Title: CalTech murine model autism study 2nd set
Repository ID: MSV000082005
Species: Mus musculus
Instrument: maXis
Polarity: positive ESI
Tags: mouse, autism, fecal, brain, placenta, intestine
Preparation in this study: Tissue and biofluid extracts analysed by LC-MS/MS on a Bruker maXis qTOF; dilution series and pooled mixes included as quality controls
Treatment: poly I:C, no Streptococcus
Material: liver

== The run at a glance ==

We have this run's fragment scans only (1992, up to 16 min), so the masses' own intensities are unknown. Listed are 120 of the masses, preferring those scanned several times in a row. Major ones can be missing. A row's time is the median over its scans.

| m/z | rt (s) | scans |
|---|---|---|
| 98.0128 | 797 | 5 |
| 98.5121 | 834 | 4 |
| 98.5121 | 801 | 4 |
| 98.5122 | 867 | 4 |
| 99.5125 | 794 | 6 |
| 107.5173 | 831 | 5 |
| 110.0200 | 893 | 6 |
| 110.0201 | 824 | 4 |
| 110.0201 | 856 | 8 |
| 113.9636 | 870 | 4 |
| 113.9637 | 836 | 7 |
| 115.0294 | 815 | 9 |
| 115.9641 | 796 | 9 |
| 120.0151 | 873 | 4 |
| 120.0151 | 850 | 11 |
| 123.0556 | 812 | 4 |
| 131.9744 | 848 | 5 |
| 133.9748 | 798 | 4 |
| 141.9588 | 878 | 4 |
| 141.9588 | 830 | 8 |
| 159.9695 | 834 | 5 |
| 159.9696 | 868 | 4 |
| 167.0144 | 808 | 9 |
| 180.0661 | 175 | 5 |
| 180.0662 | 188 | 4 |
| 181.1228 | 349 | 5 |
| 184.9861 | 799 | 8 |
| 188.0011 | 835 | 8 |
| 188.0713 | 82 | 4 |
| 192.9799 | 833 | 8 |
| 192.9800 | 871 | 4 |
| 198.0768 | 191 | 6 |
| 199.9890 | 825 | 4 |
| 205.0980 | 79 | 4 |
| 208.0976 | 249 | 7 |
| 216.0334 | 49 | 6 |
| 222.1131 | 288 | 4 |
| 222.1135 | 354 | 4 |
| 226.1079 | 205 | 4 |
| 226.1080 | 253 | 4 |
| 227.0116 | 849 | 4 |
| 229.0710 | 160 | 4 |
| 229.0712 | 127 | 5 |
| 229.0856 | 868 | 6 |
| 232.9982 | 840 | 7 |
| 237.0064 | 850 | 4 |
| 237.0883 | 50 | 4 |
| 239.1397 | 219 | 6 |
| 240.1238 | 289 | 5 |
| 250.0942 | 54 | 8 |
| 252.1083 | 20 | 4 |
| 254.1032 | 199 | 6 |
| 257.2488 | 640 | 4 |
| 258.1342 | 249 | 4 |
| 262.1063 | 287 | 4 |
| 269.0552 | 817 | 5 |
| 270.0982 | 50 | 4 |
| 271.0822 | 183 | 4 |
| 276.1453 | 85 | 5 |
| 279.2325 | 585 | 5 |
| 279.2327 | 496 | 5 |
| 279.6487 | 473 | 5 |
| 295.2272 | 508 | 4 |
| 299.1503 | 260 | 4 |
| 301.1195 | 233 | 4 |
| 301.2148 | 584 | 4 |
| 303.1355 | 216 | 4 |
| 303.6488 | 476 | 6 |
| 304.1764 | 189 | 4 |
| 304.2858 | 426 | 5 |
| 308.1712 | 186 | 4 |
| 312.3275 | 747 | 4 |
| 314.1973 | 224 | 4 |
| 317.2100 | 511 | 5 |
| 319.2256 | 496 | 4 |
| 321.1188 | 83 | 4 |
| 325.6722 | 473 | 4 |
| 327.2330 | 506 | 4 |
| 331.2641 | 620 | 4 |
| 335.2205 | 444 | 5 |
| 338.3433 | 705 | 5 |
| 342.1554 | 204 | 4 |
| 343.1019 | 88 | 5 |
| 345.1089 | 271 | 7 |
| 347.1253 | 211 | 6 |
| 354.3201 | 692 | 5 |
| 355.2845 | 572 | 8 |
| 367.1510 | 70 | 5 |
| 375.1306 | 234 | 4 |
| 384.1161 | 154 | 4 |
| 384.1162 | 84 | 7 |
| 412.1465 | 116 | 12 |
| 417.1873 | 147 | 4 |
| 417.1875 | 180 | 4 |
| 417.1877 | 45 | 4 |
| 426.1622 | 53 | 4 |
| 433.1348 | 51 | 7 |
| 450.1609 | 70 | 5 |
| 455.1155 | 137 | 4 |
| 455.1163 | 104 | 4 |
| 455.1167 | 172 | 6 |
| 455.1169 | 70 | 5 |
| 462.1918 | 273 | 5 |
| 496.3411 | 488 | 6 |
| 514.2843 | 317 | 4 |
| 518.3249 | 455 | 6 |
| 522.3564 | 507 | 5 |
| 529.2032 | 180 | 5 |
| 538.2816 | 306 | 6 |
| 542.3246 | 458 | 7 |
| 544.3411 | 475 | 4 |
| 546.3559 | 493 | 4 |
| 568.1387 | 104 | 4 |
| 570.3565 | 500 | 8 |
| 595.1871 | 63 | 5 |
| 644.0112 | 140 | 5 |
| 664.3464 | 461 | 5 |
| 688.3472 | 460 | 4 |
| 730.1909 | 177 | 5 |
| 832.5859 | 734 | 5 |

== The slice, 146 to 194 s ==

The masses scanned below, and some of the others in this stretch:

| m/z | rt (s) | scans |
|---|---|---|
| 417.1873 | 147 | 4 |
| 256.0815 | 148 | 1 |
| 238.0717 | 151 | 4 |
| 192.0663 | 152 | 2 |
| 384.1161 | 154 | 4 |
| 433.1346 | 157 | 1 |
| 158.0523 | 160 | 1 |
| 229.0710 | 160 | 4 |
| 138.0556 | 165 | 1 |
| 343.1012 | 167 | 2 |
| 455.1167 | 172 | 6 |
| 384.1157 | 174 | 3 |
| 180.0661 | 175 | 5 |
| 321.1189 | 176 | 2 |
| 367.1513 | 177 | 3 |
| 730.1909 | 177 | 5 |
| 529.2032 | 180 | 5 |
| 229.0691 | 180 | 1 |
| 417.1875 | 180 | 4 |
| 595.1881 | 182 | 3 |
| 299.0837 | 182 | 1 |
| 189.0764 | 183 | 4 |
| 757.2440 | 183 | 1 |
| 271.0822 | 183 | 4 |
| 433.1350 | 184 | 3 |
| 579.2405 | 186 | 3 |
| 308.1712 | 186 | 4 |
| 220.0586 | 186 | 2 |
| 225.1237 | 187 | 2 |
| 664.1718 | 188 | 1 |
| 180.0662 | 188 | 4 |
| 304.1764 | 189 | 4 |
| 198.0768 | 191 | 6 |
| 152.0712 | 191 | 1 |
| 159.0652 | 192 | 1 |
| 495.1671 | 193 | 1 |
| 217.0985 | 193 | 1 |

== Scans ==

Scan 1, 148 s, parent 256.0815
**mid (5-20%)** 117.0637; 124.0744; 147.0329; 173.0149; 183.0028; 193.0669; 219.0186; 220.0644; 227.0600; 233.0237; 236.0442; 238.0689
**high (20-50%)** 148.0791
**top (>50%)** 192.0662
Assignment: Tentative composition C11H14NO6+.

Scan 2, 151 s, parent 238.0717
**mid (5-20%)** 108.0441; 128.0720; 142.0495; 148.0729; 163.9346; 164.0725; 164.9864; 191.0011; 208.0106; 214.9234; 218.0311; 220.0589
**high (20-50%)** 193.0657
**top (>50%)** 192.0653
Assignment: C11H12NO5+; most likely C11H11NO5 as [M+H]+. No structure assigned. Estimated probability 0.78.
Annotated peaks: 108.0441: C6H6NO+ (loss of C5H6O4) | 142.0495: C6H8NO3+ (loss of C5H4O2) | 192.0653: C10H10NO3+ (loss of CH2O2)

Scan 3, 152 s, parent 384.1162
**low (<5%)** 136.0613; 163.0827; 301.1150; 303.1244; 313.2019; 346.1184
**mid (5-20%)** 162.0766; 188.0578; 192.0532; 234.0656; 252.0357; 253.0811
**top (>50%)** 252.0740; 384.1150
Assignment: C14H17N5O8, [M+H]+: S-N6-succinyladenosine or an isomer (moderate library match). n1cn(C2OC(CO)C(O)C2O)c2ncnc(NC(CC(=O)O)C(=O)O)c12. Class: Purine nucleosides.
Annotated peaks: 162.0766: C6H12NO4+ | 188.0578: C8H6N5O+ (loss of C6H12O7) | 252.0740: C9H10N5O4+ (loss of C5H8O4) | 384.1150: precursor

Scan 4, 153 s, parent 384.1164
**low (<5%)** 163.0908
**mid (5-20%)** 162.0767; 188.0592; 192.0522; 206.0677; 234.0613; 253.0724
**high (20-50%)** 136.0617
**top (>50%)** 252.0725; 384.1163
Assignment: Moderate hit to S-N6-succinyladenosine, O=C(O)CC(Nc1ncnc2c1ncn2C1OC(CO)C(O)C1O)C(=O)O; C14H17N5O8 as [M+H]+. The formula is firmer than the structure. Class: Purine nucleosides.
Annotated peaks: 162.0767: C6H12NO4+ | 188.0592: C10H8N2O2+• | 192.0522: C7H6N5O2+ (loss of C7H12O6) | 384.1163: precursor

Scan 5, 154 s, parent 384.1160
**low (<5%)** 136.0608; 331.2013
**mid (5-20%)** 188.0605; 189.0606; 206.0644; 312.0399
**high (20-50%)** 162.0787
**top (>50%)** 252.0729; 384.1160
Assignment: C14H17N5O8, [M+H]+: S-N6-succinyladenosine or an isomer (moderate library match). C1(O)C(O)C(CO)OC1n1cnc2c(NC(CC(=O)O)C(=O)O)ncnc21. (Nucleosides, nucleotides, and analogues / Purine nucleosides).
Annotated peaks: 136.0608: C4H10NO4+ | 162.0787: C7H8N5+ | 252.0729: C9H10N5O4+ (loss of C5H8O4) | 384.1160: precursor

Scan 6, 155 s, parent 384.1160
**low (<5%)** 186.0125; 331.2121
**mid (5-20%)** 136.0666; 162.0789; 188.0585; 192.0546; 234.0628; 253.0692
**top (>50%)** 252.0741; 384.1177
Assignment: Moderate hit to S-N6-succinyladenosine, O=C(O)CC(Nc1ncnc2c1ncn2C1OC(CO)C(O)C1O)C(=O)O; C14H17N5O8 as [M+H]+. The formula is firmer than the structure. Class: Purine nucleosides.
Annotated peaks: 162.0789: C9H10N2O+• | 192.0546: C9H8N2O3+• | 252.0741: C9H10N5O4+ (loss of C5H8O4) | 384.1177: precursor

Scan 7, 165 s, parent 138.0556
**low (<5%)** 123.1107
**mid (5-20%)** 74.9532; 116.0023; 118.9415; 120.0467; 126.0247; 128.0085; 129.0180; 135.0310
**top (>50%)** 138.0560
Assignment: Tentative composition C7H8NO2+.

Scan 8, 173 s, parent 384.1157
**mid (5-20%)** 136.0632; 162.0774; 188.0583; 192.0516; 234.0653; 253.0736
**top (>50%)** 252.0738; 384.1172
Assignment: Putatively S-N6-succinyladenosine (C14H17N5O8, [M+H]+): O=C(O)CC(Nc1ncnc2c1ncn2C1OC(CO)C(O)C1O)C(=O)O. Compound class: Nucleosides, nucleotides, and analogues > Purine nucleosides.
Annotated peaks: 252.0738: C9H10N5O4+ (loss of C5H8O4) | 253.0736: C13H9N4O2+ | 384.1172: precursor

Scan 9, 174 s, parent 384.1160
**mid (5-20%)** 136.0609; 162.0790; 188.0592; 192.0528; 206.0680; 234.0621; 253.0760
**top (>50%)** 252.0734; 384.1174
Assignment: C14H17N5O8, seen as [M+H]+. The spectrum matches S-N6-succinyladenosine, O=C(O)CC(Nc1ncnc2c1ncn2C1OC(CO)C(O)C1O)C(=O)O (MSI level 2). Class: Purine nucleosides.
Annotated peaks: 136.0609: C4H10NO4+ | 162.0790: C9H10N2O+• | 192.0528: C7H6N5O2+ (loss of C7H12O6) | 206.0680: C8H8N5O2+ (loss of C6H10O6) | 252.0734: C9H10N5O4+ (loss of C5H8O4) | 384.1174: precursor

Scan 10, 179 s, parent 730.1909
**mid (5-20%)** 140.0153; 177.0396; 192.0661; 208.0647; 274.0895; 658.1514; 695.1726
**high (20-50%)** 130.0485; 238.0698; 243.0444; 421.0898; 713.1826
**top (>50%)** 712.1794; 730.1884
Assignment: Best formula C35H26F3N7O8 as [M+H]+; not identified further.
Annotated peaks: 658.1514: C31H22F2N7O8+ (loss of C4H5F) | 695.1726: C35H25F2N6O8+ (loss of H2FN) | 712.1794: C35H25F3N7O7+ (loss of H2O) | 730.1884: precursor

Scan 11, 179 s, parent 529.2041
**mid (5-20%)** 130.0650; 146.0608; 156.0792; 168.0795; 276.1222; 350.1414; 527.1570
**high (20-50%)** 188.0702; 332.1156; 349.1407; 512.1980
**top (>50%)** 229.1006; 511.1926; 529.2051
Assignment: C23H33N2O12+; most likely C23H32N2O12 as [M+H]+. No structure assigned. Estimated probability 0.94.
Annotated peaks: 130.0650: C9H8N+ | 146.0608: C9H8NO+ | 168.0795: C9H12O3+• | 188.0702: C11H10NO2+ | 229.1006: C18H13+ | 276.1222: C15H18NO4+ | 349.1407: C17H21N2O6+ (loss of C6H12O6) | 350.1414: C21H20NO4+ | 511.1926: C23H31N2O11+ (loss of H2O) | 529.2051: precursor
Chance of each structure for C23H32N2O12 [M+H]+: NC(Cc1c[nH]c2ccccc12)C(=O)OC1C(OC2(CO)OC(CO)C(O)C2O)OC(CO)C(O)C1O 0.12 | other 0.88

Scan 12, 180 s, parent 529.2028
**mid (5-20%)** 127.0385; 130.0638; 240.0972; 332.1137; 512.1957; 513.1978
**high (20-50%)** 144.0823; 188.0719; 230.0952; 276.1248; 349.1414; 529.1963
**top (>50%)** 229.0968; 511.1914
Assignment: C23H33N2O12+; most likely C23H32N2O12 as [M+H]+. No structure assigned. Estimated probability 0.94.
Annotated peaks: 127.0385: C6H7O3+ | 188.0719: C11H10NO2+ | 229.0968: C13H13N2O2+ | 230.0952: C14H14O3+• | 276.1248: C15H18NO4+ | 332.1137: C17H18NO6+ (loss of C6H15NO6) | 349.1414: C17H21N2O6+ (loss of C6H12O6) | 511.1914: C23H31N2O11+ (loss of H2O)
Chance of each structure for C23H32N2O12 [M+H]+: NC(Cc1c[nH]c2ccccc12)C(=O)OC1C(OC2(CO)OC(CO)C(O)C2O)OC(CO)C(O)C1O 0.12 | other 0.88

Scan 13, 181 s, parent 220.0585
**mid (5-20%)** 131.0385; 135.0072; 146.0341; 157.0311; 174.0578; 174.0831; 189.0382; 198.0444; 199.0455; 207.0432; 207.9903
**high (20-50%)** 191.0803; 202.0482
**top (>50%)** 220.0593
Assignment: Composition C9H11NNaO4+; not identified further. Another ion of the same compound would help confirm this.

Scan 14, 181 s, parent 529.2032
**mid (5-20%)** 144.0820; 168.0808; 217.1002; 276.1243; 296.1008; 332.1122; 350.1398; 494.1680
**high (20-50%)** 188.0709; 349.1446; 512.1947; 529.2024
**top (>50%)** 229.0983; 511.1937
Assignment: C23H33N2O12+; most likely C23H32N2O12 as [M+H]+. No structure assigned. Estimated probability 0.95.
Annotated peaks: 144.0820: C10H10N+ | 168.0808: C12H10N+ | 188.0709: C11H10NO2+ | 229.0983: C13H13N2O2+ | 276.1243: C15H18NO4+ | 296.1008: C13H16N2O6+• | 332.1122: C17H18NO6+ (loss of C6H15NO6) | 350.1398: C21H20NO4+ | 494.1680: C23H28NO11+ (loss of H2O + NH3) | 511.1937: C23H31N2O11+ (loss of H2O) | 529.2024: precursor
Chance of each structure for C23H32N2O12 [M+H]+: NC(Cc1c[nH]c2ccccc12)C(=O)OC1C(OC2(CO)OC(CO)C(O)C2O)OC(CO)C(O)C1O 0.12 | other 0.88

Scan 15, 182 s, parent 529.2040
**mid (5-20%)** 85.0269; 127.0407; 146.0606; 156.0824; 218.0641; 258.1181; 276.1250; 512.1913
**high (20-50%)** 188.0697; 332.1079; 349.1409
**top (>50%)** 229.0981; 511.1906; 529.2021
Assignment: C23H33N2O12+; most likely C23H32N2O12 as [M+H]+. No structure assigned. Estimated probability 0.94.
Annotated peaks: 146.0606: C9H8NO+ | 229.0981: C13H13N2O2+ | 258.1181: C8H20NO8+ | 276.1250: C15H18NO4+ | 349.1409: C17H21N2O6+ (loss of C6H12O6) | 511.1906: C23H31N2O11+ (loss of H2O) | 529.2021: precursor
Chance of each structure for C23H32N2O12 [M+H]+: NC(Cc1c[nH]c2ccccc12)C(=O)OC1C(OC2(CO)OC(CO)C(O)C2O)OC(CO)C(O)C1O 0.12 | other 0.88

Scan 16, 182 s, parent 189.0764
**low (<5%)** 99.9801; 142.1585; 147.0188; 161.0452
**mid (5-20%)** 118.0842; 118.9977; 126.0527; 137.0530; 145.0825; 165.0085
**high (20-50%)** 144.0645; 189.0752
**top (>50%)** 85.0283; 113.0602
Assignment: Ranked ion formulas (unconfirmed): C8H13O5+ 0.61. The first would be C8H12O5 as [M+H]+. Assuming C8H13O5+: fragments: 161.0452 C6H9O5+, 118.9977 C3H3O5+, 113.0602 C6H9O2+, 85.0283 C4H5O2+.

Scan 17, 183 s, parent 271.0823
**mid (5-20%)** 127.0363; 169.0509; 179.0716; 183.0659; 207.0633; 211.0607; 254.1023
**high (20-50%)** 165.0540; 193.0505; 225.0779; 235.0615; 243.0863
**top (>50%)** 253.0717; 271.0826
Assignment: Composition C12H15O7+; not identified further. Estimated probability 0.98.
Annotated peaks: 165.0540: C9H9O3+ (loss of C3H6O4) | 169.0509: C8H9O4+ (loss of C4H6O3) | 179.0716: C10H11O3+ (loss of C2H4O4) | 183.0659: C9H11O4+ (loss of C3H4O3) | 193.0505: C10H9O4+ (loss of C2H6O3) | 211.0607: C10H11O5+ (loss of C2H4O2) | 235.0615: C12H11O5+ (loss of 2 H2O) | 243.0863: C11H15O6+ (loss of CO) | 253.0717: C12H13O6+ (loss of H2O) | 271.0826: precursor

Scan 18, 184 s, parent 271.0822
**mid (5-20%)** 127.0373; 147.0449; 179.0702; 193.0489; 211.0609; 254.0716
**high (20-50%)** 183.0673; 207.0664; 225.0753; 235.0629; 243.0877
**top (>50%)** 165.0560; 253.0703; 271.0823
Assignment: Composition C12H15O7+; not identified further. Estimated probability 0.98.
Annotated peaks: 147.0449: C9H7O2+ (loss of C3H8O5) | 165.0560: C9H9O3+ (loss of C3H6O4) | 179.0702: C10H11O3+ (loss of C2H4O4) | 193.0489: C10H9O4+ (loss of C2H6O3) | 207.0664: C11H11O4+ (loss of CH2O2 + H2O) | 211.0609: C10H11O5+ (loss of C2H4O2) | 225.0753: C11H13O5+ (loss of CH2O2) | 243.0877: C11H15O6+ (loss of CO) | 253.0703: C12H13O6+ (loss of H2O) | 271.0823: precursor

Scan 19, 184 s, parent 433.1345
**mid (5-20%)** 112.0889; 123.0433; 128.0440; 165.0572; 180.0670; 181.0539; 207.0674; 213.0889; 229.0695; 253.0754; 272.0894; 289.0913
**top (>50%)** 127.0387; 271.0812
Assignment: C18H25O12+; most likely C18H24O12 as [M+H]+. No structure assigned. Estimated probability 0.82.
Annotated peaks: 127.0387: C6H7O3+ | 271.0812: C12H15O7+ (loss of C6H10O5) | 289.0913: C12H17O8+ (loss of C6H8O4)

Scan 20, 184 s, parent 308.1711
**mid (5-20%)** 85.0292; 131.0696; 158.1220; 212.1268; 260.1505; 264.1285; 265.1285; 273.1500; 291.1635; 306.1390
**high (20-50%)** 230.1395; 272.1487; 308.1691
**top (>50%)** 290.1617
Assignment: Tentative composition C13H26NO7+. Estimated probability 0.76.
Annotated peaks: 85.0292: C4H5O2+ | 131.0696: C6H11O3+ (loss of C7H15NO4) | 230.1395: C11H20NO4+ (loss of C2H6O3) | 260.1505: C12H22NO5+ (loss of CH4O2) | 265.1285: C11H21O7+ (loss of C2H5N) | 272.1487: C13H22NO5+ (loss of 2 H2O) | 290.1617: C13H24NO6+ (loss of H2O) | 308.1691: precursor

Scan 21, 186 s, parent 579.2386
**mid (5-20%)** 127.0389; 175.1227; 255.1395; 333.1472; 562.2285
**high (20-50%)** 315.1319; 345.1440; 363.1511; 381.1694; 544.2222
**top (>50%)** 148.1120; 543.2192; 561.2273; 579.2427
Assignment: Formula C24H29F3N10O4 ([M+H]+), rings plus double bonds: 14. No structure assigned.
Annotated peaks: 127.0389: C6H7O3+ | 148.1120: C10H14N+ | 175.1227: C11H15N2+ | 543.2192: C24H26F3N10O2+ (loss of 2 H2O) | 561.2273: C24H28F3N10O3+ (loss of H2O) | 579.2427: precursor

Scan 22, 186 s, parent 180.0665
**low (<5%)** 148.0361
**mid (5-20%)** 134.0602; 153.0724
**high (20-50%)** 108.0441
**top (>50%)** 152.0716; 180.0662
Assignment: C9H10NO3+; most likely C9H9NO3 as [M+H]+. No structure assigned. This scan alone may not settle the call. Estimated probability 0.84.
Annotated peaks: 108.0441: C6H6NO+ (loss of C3H4O2) | 134.0602: C8H8NO+ (loss of CH2O2) | 152.0716: C8H10NO2+ (loss of CO) | 180.0662: precursor

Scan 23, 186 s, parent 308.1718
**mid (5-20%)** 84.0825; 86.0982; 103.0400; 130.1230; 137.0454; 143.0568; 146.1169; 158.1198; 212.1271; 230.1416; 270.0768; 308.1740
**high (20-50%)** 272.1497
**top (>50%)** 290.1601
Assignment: Tentative composition C13H26NO7+. Estimated probability 0.59.
Annotated peaks: 103.0400: C4H7O3+ | 130.1230: C7H16NO+ (loss of C6H10O6) | 137.0454: C4H9O5+ (loss of C9H17NO2) | 146.1169: C7H16NO2+ (loss of C6H10O5) | 272.1497: C13H22NO5+ (loss of 2 H2O) | 290.1601: C13H24NO6+ (loss of H2O) | 308.1740: precursor

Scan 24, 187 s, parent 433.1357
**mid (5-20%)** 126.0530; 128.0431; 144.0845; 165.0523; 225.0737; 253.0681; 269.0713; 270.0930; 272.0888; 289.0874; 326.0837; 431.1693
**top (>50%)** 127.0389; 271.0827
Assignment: C18H25O12+; most likely C18H24O12 as [M+H]+. No structure assigned. Estimated probability 0.83.
Annotated peaks: 127.0389: C6H7O3+ | 271.0827: C12H15O7+ (loss of C6H10O5)

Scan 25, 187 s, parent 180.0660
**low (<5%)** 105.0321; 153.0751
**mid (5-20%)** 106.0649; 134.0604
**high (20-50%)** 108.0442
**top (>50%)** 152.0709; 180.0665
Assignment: Composition C9H10NO3+; not identified further. Estimated probability 0.92.
Annotated peaks: 106.0649: C7H8N+ (loss of C2H2O3) | 108.0442: C6H6NO+ (loss of C3H4O2) | 134.0604: C8H8NO+ (loss of CH2O2) | 152.0709: C8H10NO2+ (loss of CO) | 180.0665: precursor

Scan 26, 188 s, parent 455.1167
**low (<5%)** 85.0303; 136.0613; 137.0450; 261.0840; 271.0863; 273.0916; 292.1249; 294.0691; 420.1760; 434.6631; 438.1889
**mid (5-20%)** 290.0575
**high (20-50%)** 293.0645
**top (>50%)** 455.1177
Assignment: Tentative composition C18H24NaO12+. Estimated probability 0.83.
Annotated peaks: 137.0450: C4H9O5+ | 293.0645: C12H14NaO7+ (loss of C6H10O5) | 455.1177: precursor
Chance of each structure for C18H24O12 [M+Na]+: Griselinoside, COC(=O)C1=COC(OC2OC(CO)C(O)C(O)C2O)C2C(C(=O)OC)CC(=O)C12 0.20 | Asperulosidic acid, CC(=O)OCC1=CC(O)C2C(C(=O)O)=COC(OC3OC(CO)C(O)C(O)C3O)C12 0.05 | other 0.75

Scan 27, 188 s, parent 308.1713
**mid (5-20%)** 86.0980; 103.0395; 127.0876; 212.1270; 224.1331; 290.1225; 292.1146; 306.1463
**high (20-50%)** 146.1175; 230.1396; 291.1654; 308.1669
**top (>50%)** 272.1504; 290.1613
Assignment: Composition C13H26NO7+; not identified further. Estimated probability 0.98.
Annotated peaks: 103.0395: C4H7O3+ | 146.1175: C7H16NO2+ (loss of C6H10O5) | 230.1396: C11H20NO4+ (loss of C2H6O3) | 272.1504: C13H22NO5+ (loss of 2 H2O) | 290.1613: C13H24NO6+ (loss of H2O)

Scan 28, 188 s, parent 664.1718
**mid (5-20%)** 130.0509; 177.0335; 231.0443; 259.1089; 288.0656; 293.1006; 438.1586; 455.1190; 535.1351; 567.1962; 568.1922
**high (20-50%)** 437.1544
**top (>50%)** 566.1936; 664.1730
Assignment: Mass differences fit H3PO4 to 566.1936. Small ions: 130.0509 C5H8NO3+.

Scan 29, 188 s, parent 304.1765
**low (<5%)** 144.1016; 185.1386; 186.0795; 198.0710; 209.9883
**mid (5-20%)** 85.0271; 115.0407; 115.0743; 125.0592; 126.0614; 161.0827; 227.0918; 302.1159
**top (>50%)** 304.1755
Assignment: Composition C14H26NO6+; not identified further. This scan alone may not settle the call.

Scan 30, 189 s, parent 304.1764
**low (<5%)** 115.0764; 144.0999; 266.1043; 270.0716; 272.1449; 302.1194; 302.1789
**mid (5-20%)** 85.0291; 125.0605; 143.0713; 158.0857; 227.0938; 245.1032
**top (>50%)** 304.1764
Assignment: C14H26NO6+; most likely C14H25NO6 as [M+H]+. No structure assigned. Estimated probability 0.82. Likely class: Fatty Acyls.
Annotated peaks: 85.0291: C4H5O2+ | 115.0764: C6H11O2+ (loss of C8H15NO4) | 125.0605: C7H9O2+ (loss of C7H17NO4) | 143.0713: C7H11O3+ (loss of C7H15NO3) | 245.1032: C11H17O6+ (loss of C3H9N) | 304.1764: precursor

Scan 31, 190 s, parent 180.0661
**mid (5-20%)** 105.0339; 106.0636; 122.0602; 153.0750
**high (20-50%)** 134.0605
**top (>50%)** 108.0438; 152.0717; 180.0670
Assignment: Composition C9H10NO3+; not identified further. Estimated probability 0.92.
Annotated peaks: 105.0339: C7H5O+ (loss of C2H5NO2) | 108.0438: C6H6NO+ (loss of C3H4O2) | 122.0602: C7H8NO+ (loss of C2H2O2) | 134.0605: C8H8NO+ (loss of CH2O2) | 152.0717: C8H10NO2+ (loss of CO) | 180.0670: precursor

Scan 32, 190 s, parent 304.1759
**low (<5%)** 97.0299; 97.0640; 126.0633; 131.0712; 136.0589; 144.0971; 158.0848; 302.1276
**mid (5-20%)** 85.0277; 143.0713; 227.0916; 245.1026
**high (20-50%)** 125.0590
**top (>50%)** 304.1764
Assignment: Composition C14H26NO6+; not identified further. Estimated probability 1.00. Likely class: Fatty Acyls.
Annotated peaks: 85.0277: C4H5O2+ | 97.0640: C6H9O+ | 125.0590: C7H9O2+ (loss of C7H17NO4) | 131.0712: C6H11O3+ (loss of C8H15NO3) | 143.0713: C7H11O3+ (loss of C7H15NO3) | 227.0916: C11H15O5+ | 245.1026: C11H17O6+ (loss of C3H9N) | 304.1764: precursor

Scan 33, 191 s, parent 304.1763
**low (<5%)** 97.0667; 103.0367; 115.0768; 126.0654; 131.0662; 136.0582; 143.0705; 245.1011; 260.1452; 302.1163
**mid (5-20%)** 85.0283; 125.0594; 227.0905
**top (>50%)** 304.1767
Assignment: Composition C14H26NO6+; not identified further. Estimated probability 0.99.
Annotated peaks: 85.0283: C4H5O2+ | 125.0594: C7H9O2+ (loss of C7H17NO4) | 143.0705: C7H11O3+ (loss of C7H15NO3) | 245.1011: C11H17O6+ (loss of C3H9N) | 304.1767: precursor

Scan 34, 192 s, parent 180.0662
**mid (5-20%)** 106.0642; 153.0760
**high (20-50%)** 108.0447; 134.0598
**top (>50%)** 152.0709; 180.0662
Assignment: Composition C9H10NO3+; not identified further. Estimated probability 1.00.
Annotated peaks: 108.0447: C6H6NO+ (loss of C3H4O2) | 134.0598: C8H8NO+ (loss of CH2O2) | 152.0709: C8H10NO2+ (loss of CO) | 180.0662: precursor
Chance of each structure for C9H9NO3 [M+H]+: CC1C(=O)OCc2ccc(C=O)n21 0.10 | other 0.90

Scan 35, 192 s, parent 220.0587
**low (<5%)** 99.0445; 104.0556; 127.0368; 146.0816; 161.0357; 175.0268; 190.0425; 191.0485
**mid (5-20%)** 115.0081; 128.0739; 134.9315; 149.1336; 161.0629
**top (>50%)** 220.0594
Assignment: Composition C9H11NNaO4+; not identified further. Another ion of the same compound would help confirm this.

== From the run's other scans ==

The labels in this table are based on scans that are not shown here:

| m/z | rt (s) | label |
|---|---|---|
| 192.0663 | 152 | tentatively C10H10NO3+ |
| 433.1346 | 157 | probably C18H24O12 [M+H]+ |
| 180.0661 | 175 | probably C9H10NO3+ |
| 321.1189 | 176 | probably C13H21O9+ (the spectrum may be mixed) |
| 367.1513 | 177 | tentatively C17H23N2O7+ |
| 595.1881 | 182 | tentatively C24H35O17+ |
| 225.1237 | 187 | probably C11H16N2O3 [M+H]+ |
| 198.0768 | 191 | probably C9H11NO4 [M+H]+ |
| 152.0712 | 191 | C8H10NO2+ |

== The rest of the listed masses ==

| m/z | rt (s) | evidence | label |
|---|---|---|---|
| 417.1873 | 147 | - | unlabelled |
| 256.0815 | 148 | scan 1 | tentatively C11H14NO6+ |
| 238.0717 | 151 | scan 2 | probably C11H11NO5 [M+H]+ |
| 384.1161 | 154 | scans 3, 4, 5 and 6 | tentatively S-N6-succinyladenosine or an isomer, C14H17N5O8 [M+H]+ |
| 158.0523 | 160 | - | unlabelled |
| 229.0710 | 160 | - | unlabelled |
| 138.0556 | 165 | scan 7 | tentatively C7H8NO2+ |
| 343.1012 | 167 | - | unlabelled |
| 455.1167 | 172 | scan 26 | tentatively C18H24NaO12+ |
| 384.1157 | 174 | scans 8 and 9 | putatively S-N6-succinyladenosine, C14H17N5O8 [M+H]+ |
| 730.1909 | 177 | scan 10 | probably C35H26F3N7O8 [M+H]+ |
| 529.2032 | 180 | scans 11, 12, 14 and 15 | probably C23H32N2O12 [M+H]+ |
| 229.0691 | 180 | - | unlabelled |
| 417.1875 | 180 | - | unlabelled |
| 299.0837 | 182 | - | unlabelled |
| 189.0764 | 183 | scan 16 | unlabelled |
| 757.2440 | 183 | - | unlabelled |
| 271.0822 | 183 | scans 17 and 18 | C12H15O7+ |
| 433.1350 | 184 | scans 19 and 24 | probably C18H24O12 [M+H]+ |
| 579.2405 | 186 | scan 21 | probably C24H29F3N10O4 [M+H]+ |
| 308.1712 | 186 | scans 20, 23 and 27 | tentatively C13H26NO7+ |
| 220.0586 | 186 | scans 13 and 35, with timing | probably [M+Na]+ of the molecule that gives 198.0768 (C9H11NO4) |
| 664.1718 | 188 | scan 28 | unlabelled |
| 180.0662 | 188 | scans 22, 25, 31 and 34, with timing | probably [M+H-H2O]+ of the molecule that gives 198.0768 (C9H11NO4) |
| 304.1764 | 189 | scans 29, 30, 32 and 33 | probably C14H25NO6 [M+H]+ |
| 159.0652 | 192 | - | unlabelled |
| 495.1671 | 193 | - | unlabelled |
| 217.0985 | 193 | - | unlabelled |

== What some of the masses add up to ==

- At 191 s, 3 masses probably come from one molecule, C9H11NO4: 198.0768 [M+H]+, 220.0586 [M+Na]+ and 180.0662 [M+H-H2O]+.